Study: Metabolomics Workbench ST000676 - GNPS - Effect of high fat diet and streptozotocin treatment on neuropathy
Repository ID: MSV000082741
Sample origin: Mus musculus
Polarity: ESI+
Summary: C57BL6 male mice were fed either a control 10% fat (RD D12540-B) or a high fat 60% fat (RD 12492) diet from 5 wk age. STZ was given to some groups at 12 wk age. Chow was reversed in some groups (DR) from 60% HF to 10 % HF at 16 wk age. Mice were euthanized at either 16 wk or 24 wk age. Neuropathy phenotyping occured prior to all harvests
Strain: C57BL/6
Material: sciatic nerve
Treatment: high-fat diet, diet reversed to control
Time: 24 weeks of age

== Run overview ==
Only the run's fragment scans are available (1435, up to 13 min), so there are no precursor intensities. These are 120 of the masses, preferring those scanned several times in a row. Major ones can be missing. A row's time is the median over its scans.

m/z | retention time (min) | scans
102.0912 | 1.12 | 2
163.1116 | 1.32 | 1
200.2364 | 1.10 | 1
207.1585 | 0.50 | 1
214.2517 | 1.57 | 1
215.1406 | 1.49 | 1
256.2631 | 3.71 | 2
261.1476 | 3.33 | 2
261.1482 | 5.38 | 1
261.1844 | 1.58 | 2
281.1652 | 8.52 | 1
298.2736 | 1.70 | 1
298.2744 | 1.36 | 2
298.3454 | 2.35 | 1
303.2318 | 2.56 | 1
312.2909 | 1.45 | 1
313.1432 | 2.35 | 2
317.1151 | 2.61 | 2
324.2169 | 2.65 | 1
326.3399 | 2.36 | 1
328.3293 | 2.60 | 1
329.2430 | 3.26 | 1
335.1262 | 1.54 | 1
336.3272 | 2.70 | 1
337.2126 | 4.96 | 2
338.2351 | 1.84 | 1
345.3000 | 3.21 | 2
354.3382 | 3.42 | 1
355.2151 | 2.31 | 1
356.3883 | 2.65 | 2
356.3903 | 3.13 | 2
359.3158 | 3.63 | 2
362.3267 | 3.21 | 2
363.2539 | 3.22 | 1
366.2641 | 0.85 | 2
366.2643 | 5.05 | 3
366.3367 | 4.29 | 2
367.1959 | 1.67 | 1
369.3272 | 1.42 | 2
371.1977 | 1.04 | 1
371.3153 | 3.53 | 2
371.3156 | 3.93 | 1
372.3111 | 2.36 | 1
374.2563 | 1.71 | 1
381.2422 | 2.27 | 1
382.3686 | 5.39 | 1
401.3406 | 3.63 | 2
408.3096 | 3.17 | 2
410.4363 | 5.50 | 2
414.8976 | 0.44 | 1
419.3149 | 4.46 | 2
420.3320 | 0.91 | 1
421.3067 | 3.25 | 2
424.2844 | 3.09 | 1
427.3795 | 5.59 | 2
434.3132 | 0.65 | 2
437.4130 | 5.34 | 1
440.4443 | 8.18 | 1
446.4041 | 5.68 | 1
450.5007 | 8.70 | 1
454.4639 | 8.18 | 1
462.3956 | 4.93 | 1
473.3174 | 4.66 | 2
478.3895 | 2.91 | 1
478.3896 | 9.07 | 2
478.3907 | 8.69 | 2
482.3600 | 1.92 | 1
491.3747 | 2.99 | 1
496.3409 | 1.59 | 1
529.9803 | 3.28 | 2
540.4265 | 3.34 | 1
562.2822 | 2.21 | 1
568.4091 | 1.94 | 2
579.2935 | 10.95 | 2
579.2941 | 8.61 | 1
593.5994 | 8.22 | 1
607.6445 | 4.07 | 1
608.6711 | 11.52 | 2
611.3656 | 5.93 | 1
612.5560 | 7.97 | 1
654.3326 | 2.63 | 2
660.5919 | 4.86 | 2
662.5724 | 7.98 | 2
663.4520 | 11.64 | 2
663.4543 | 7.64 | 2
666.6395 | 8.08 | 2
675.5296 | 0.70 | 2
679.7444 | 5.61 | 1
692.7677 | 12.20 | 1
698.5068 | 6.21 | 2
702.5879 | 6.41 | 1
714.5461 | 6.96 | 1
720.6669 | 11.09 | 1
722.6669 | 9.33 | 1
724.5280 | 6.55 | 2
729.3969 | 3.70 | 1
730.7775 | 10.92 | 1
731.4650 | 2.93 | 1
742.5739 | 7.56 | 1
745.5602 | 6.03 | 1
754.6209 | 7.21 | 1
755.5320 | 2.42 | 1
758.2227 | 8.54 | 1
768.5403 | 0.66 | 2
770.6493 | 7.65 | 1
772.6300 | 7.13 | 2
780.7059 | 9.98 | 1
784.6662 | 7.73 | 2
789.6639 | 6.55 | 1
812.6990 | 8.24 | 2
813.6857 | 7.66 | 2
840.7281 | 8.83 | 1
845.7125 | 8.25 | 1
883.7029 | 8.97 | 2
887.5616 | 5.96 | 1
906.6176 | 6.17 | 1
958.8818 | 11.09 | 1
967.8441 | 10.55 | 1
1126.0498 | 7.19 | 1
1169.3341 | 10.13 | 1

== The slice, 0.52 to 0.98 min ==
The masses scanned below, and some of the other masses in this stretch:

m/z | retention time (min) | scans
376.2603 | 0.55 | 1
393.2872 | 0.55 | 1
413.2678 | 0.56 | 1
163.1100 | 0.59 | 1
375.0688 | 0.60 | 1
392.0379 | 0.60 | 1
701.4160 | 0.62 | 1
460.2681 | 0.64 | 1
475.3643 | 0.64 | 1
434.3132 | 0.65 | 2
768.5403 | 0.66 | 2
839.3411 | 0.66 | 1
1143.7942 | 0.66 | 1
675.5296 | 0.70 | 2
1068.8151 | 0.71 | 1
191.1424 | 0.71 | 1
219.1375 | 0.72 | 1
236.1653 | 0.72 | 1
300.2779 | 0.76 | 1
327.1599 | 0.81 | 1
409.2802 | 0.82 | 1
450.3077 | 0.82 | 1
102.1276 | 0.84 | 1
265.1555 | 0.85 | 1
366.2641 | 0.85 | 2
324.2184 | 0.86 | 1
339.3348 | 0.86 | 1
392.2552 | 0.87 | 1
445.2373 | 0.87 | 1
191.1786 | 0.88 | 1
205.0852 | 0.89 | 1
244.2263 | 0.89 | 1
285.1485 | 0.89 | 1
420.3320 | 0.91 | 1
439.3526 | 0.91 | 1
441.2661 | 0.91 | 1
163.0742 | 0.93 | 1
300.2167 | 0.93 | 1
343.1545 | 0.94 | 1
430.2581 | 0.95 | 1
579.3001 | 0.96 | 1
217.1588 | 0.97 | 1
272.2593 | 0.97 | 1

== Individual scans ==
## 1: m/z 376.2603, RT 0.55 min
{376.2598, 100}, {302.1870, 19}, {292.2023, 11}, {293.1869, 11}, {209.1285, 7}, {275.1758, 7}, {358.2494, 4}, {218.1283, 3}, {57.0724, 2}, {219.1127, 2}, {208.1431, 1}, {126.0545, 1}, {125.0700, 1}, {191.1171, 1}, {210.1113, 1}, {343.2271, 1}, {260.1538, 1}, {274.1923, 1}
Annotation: Composition C21H34N3O3+; not identified further. Estimated probability 0.94.
Annotated peaks: 125.0700 = C6H9N2O+ | 126.0545 = C6H8NO2+ | 191.1171 = C11H15N2O+ | 208.1431 = C11H18N3O+ | 209.1285 = C11H17N2O2+ | 210.1113 = C11H16NO3+ | 218.1283 = C12H16N3O+ | 219.1127 = C12H15N2O2+ | 275.1758 = C16H23N2O2+ | 292.2023 = C16H26N3O2+ (C5H8O lost) | 293.1869 = C16H25N2O3+ (C5H9N lost) | 302.1870 = C17H24N3O2+ (C4H10O lost) | 358.2494 = C21H32N3O2+ (H2O lost) | 376.2598 = C21H34N3O3+ precursor

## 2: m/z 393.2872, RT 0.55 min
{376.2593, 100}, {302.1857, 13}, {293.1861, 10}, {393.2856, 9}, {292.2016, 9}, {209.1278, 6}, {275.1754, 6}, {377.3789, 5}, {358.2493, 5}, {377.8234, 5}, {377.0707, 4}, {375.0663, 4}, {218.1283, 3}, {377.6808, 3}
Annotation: Composition C21H37N4O3+; not identified further. Estimated probability 0.97.
Annotated peaks: 209.1278 = C11H17N2O2+ | 275.1754 = C16H23N2O2+ | 292.2016 = C16H26N3O2+ | 293.1861 = C16H25N2O3+ | 302.1857 = C19H26O3+• | 358.2493 = C21H32N3O2+ (H2O + NH3 lost) | 376.2593 = C21H34N3O3+ (NH3 lost) | 393.2856 = C21H37N4O3+ precursor

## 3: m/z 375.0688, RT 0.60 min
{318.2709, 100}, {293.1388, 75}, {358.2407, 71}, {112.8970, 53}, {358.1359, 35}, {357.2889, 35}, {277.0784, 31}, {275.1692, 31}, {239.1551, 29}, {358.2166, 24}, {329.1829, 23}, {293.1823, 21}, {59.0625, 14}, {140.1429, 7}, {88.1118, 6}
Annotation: Small ions: 140.1429 C9H18N+, 88.1118 C5H14N+.

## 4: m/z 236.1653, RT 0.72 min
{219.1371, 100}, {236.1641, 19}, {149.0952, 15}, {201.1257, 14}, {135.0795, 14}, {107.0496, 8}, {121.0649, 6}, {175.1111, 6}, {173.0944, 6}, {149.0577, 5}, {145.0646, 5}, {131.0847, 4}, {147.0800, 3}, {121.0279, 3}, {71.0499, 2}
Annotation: Composition C14H22NO2+; not identified further. Estimated probability 0.99.
Annotated peaks: 107.0496 = C7H7O+ | 121.0649 = C8H9O+ | 131.0847 = C10H11+ | 135.0795 = C9H11O+ | 149.0952 = C10H13O+ (C4H9NO lost) | 175.1111 = C12H15O+ (C2H7NO lost) | 219.1371 = C14H19O2+ (NH3 lost) | 236.1641 = C14H22NO2+ precursor

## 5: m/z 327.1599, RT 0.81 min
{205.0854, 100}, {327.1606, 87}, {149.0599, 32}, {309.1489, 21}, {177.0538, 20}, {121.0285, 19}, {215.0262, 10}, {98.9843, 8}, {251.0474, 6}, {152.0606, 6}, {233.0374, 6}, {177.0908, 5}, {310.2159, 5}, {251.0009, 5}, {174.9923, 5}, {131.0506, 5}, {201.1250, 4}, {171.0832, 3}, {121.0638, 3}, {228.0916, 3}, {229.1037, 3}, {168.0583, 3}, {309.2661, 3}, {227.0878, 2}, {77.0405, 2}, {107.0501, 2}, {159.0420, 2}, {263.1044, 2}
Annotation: Likely formula C20H22O4 ([M+H]+, ion C20H23O4+). Estimated probability 0.99.
Annotated peaks: 121.0285 = C7H5O2+ | 149.0599 = C9H9O2+ | 177.0538 = C10H9O3+ | 177.0908 = C11H13O2+ | 205.0854 = C12H13O3+ | 309.1489 = C20H21O3+ (H2O lost) | 327.1606 = C20H23O4+ precursor
Candidates for C20H22O4 [M+H]+, with the chance of each: CCOc1ccc(C(=O)CCC(=O)c2ccc(OCC)cc2)cc1 (in silico): 22% | other: 78%

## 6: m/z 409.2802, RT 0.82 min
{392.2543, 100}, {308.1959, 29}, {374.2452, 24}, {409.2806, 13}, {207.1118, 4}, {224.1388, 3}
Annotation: Tentative composition C21H37N4O4+. Estimated probability 0.89.
Annotated peaks: 207.1118 = C11H15N2O2+ | 308.1959 = C16H26N3O3+ | 374.2452 = C21H32N3O3+ (H2O + NH3 lost) | 392.2543 = C21H34N3O4+ (NH3 lost) | 409.2806 = C21H37N4O4+ precursor
Candidates for C21H33N3O4 [M+NH4]+, with the chance of each: CC(C)(C)C(=O)Nc1cc(NC(=O)C(C)(C)C)c(O)c(NC(=O)C(C)(C)C)c1 (in silico): 17% | other: 83%

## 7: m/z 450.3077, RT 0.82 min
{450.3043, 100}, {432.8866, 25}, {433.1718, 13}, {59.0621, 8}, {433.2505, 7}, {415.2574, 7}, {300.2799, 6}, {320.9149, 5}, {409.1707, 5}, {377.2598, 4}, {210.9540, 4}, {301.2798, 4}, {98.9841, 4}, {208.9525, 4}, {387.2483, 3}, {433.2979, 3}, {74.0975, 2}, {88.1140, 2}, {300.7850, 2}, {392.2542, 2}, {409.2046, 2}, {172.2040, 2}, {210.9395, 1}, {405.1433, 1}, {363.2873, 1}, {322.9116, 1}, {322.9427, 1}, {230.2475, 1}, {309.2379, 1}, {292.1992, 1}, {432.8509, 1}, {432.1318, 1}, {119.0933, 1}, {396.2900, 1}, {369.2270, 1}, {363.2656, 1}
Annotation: Tentative composition C23H40N5O4+. This ion alone may not settle the call.

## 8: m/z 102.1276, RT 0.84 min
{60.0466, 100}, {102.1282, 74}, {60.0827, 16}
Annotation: Tentative composition C6H16N+.

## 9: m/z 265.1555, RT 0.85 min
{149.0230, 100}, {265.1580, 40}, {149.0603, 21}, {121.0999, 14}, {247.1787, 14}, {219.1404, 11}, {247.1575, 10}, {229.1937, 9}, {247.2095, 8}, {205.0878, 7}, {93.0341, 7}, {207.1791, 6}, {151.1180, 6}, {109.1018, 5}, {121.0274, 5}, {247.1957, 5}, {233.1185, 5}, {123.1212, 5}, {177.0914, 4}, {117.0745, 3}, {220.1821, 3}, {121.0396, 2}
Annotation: Tentative composition C14H21N2O3+. Estimated probability 0.59.
Annotated peaks: 93.0341 = C6H5O+ | 109.1018 = C8H13+ | 121.0274 = C7H5O2+ | 149.0230 = C8H5O3+ | 149.0603 = C9H9O2+ | 177.0914 = C11H13O2+ (C3H8N2O lost)

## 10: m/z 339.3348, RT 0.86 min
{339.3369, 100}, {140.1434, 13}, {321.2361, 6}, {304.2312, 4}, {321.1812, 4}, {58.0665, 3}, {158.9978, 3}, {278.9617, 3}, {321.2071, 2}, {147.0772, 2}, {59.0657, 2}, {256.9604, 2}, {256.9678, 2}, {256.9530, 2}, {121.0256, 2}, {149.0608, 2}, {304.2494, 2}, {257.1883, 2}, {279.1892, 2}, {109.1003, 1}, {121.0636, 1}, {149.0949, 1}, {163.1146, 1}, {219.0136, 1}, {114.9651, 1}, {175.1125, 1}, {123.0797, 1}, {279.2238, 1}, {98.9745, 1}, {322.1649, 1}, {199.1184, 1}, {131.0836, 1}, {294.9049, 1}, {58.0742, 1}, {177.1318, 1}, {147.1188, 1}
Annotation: Small ions: 140.1434 C9H18N+, 109.1003 C8H13+.

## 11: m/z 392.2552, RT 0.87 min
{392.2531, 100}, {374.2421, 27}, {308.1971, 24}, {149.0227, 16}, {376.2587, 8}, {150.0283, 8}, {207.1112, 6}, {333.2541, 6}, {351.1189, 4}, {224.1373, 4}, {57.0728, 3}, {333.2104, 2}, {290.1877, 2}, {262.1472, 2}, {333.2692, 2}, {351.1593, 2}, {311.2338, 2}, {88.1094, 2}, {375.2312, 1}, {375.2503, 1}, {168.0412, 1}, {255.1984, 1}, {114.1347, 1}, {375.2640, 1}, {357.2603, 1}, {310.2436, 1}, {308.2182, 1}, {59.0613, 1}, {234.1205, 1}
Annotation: Likely formula C21H33N3O4 ([M+H]+, ion C21H34N3O4+). Estimated probability 0.93. Likely class: Benzene and substituted derivatives.
Annotated peaks: 149.0227 = C8H5O3+ | 207.1112 = C11H15N2O2+ | 308.1971 = C16H26N3O3+ (C5H8O lost) | 311.2338 = C17H31N2O3+ (C4H3NO lost) | 333.2541 = C20H33N2O2+ (CHNO2 lost) | 374.2421 = C21H32N3O3+ (H2O lost) | 392.2531 = C21H34N3O4+ precursor
Candidates for C21H33N3O4 [M+H]+, with the chance of each: CC(C)(C)C(=O)Nc1cc(NC(=O)C(C)(C)C)c(O)c(NC(=O)C(C)(C)C)c1 (in silico): 12% | other: 88%

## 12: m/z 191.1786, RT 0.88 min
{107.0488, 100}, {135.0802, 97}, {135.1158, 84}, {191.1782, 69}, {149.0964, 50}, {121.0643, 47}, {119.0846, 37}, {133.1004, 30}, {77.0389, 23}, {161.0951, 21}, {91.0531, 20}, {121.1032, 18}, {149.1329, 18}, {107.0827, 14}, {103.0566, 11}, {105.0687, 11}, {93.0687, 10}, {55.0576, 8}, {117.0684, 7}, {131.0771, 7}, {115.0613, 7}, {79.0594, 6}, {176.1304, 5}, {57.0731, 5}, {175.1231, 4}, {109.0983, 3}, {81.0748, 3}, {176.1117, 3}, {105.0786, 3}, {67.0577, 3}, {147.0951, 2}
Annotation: Tentative composition C14H23+. This scan alone may not settle the call.

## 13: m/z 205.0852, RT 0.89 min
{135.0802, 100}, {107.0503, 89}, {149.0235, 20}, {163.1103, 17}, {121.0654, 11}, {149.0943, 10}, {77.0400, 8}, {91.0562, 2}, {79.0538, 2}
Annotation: [M+H-H2O]+ of C12H14O4; best candidate, uncertain: Monobutyl phthalate, CCCCOC(=O)c1ccccc1C(=O)O. This scan alone may not settle the call. Estimated probability 0.51.
Annotated peaks: 121.0654 = C8H9O+ (C4H4O2 lost) | 135.0802 = C9H11O+ (C3H2O2 lost) | 149.0235 = C8H5O3+ (C4H8 lost)
Candidates for C12H14O4 [M+H-H2O]+, with the chance of each: Monobutyl phthalate, CCCCOC(=O)c1ccccc1C(=O)O: 51% | other: 49%

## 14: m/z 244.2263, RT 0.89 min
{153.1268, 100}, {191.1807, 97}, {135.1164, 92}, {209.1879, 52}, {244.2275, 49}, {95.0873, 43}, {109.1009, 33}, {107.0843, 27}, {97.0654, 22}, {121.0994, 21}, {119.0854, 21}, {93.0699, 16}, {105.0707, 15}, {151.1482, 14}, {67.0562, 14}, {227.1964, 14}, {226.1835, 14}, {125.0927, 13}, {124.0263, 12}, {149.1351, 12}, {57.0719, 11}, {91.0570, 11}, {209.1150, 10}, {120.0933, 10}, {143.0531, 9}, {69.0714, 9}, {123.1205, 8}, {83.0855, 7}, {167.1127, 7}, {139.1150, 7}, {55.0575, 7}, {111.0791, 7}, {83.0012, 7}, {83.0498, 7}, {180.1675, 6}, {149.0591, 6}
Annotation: Neutral losses: H2O + NH3 to 209.1879. Small ions: 83.0855 C6H11+.

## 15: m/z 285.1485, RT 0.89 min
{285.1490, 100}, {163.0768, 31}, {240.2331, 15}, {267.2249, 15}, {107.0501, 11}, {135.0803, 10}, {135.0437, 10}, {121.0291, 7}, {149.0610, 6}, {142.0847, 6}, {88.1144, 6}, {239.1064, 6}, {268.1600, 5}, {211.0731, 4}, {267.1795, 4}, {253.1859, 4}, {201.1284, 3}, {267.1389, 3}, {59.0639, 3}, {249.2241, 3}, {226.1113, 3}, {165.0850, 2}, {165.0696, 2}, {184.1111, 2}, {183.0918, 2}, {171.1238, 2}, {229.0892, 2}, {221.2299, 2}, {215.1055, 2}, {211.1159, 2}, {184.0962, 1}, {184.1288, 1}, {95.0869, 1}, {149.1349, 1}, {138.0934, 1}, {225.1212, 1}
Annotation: Neutral losses: C2H6O to 239.1064. Small ions: 107.0501 C7H7O+.

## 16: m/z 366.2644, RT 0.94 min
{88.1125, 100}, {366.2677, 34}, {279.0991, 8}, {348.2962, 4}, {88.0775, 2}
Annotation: Tentative composition C21H36NO4+. Estimated probability 0.85.
Annotated peaks: 88.1125 = C5H14N+ | 366.2677 = C21H36NO4+ precursor

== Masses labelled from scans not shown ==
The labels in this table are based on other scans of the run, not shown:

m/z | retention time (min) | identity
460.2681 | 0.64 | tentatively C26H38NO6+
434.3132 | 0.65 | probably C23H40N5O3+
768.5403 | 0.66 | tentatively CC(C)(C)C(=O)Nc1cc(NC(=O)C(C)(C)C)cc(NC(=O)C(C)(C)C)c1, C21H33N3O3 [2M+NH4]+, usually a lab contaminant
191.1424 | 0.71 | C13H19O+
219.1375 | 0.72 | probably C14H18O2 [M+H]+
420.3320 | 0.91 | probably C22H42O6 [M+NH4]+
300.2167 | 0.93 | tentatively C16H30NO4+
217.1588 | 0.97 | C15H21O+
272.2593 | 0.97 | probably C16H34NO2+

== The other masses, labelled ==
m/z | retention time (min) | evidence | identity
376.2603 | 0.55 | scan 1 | C21H34N3O3+
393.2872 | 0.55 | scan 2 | C21H37N4O3+
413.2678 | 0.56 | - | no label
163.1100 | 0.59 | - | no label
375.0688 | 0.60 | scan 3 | no label
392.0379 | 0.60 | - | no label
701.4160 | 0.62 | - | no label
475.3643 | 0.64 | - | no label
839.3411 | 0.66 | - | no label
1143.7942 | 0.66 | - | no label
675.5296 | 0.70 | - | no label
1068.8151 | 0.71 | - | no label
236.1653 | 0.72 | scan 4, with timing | probably [M+NH4]+ of the molecule that gives 219.1375 (C14H18O2)
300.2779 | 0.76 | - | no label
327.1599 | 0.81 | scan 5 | probably C20H22O4 [M+H]+
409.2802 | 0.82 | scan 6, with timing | probably [M+NH4]+ of the molecule that gives 392.2552 (C21H33N3O4)
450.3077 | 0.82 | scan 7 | tentatively C23H40N5O4+
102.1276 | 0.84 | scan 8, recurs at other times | tentatively C6H16N+ (perhaps background, or a peak's tail)
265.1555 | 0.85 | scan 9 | tentatively C14H21N2O3+
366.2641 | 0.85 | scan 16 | tentatively C21H36NO4+
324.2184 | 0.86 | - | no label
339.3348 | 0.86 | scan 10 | no label
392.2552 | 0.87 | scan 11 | probably C21H33N3O4 [M+H]+
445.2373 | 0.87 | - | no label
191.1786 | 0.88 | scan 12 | tentatively C14H23+
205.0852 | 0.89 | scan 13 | tentatively Monobutyl phthalate, C12H14O4 [M+H-H2O]+, usually a lab contaminant
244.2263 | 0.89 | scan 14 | no label
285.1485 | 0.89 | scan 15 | no label
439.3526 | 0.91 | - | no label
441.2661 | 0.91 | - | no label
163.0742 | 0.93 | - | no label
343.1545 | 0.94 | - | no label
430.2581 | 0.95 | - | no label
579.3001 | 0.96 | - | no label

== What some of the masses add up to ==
- At 0.72 min, 2 masses probably come from one molecule, C14H18O2: 219.1375 [M+H]+ and 236.1653 [M+NH4]+.
- At 0.87 min, 2 masses probably come from one molecule, C21H33N3O4: 392.2552 [M+H]+ and 409.2802 [M+NH4]+.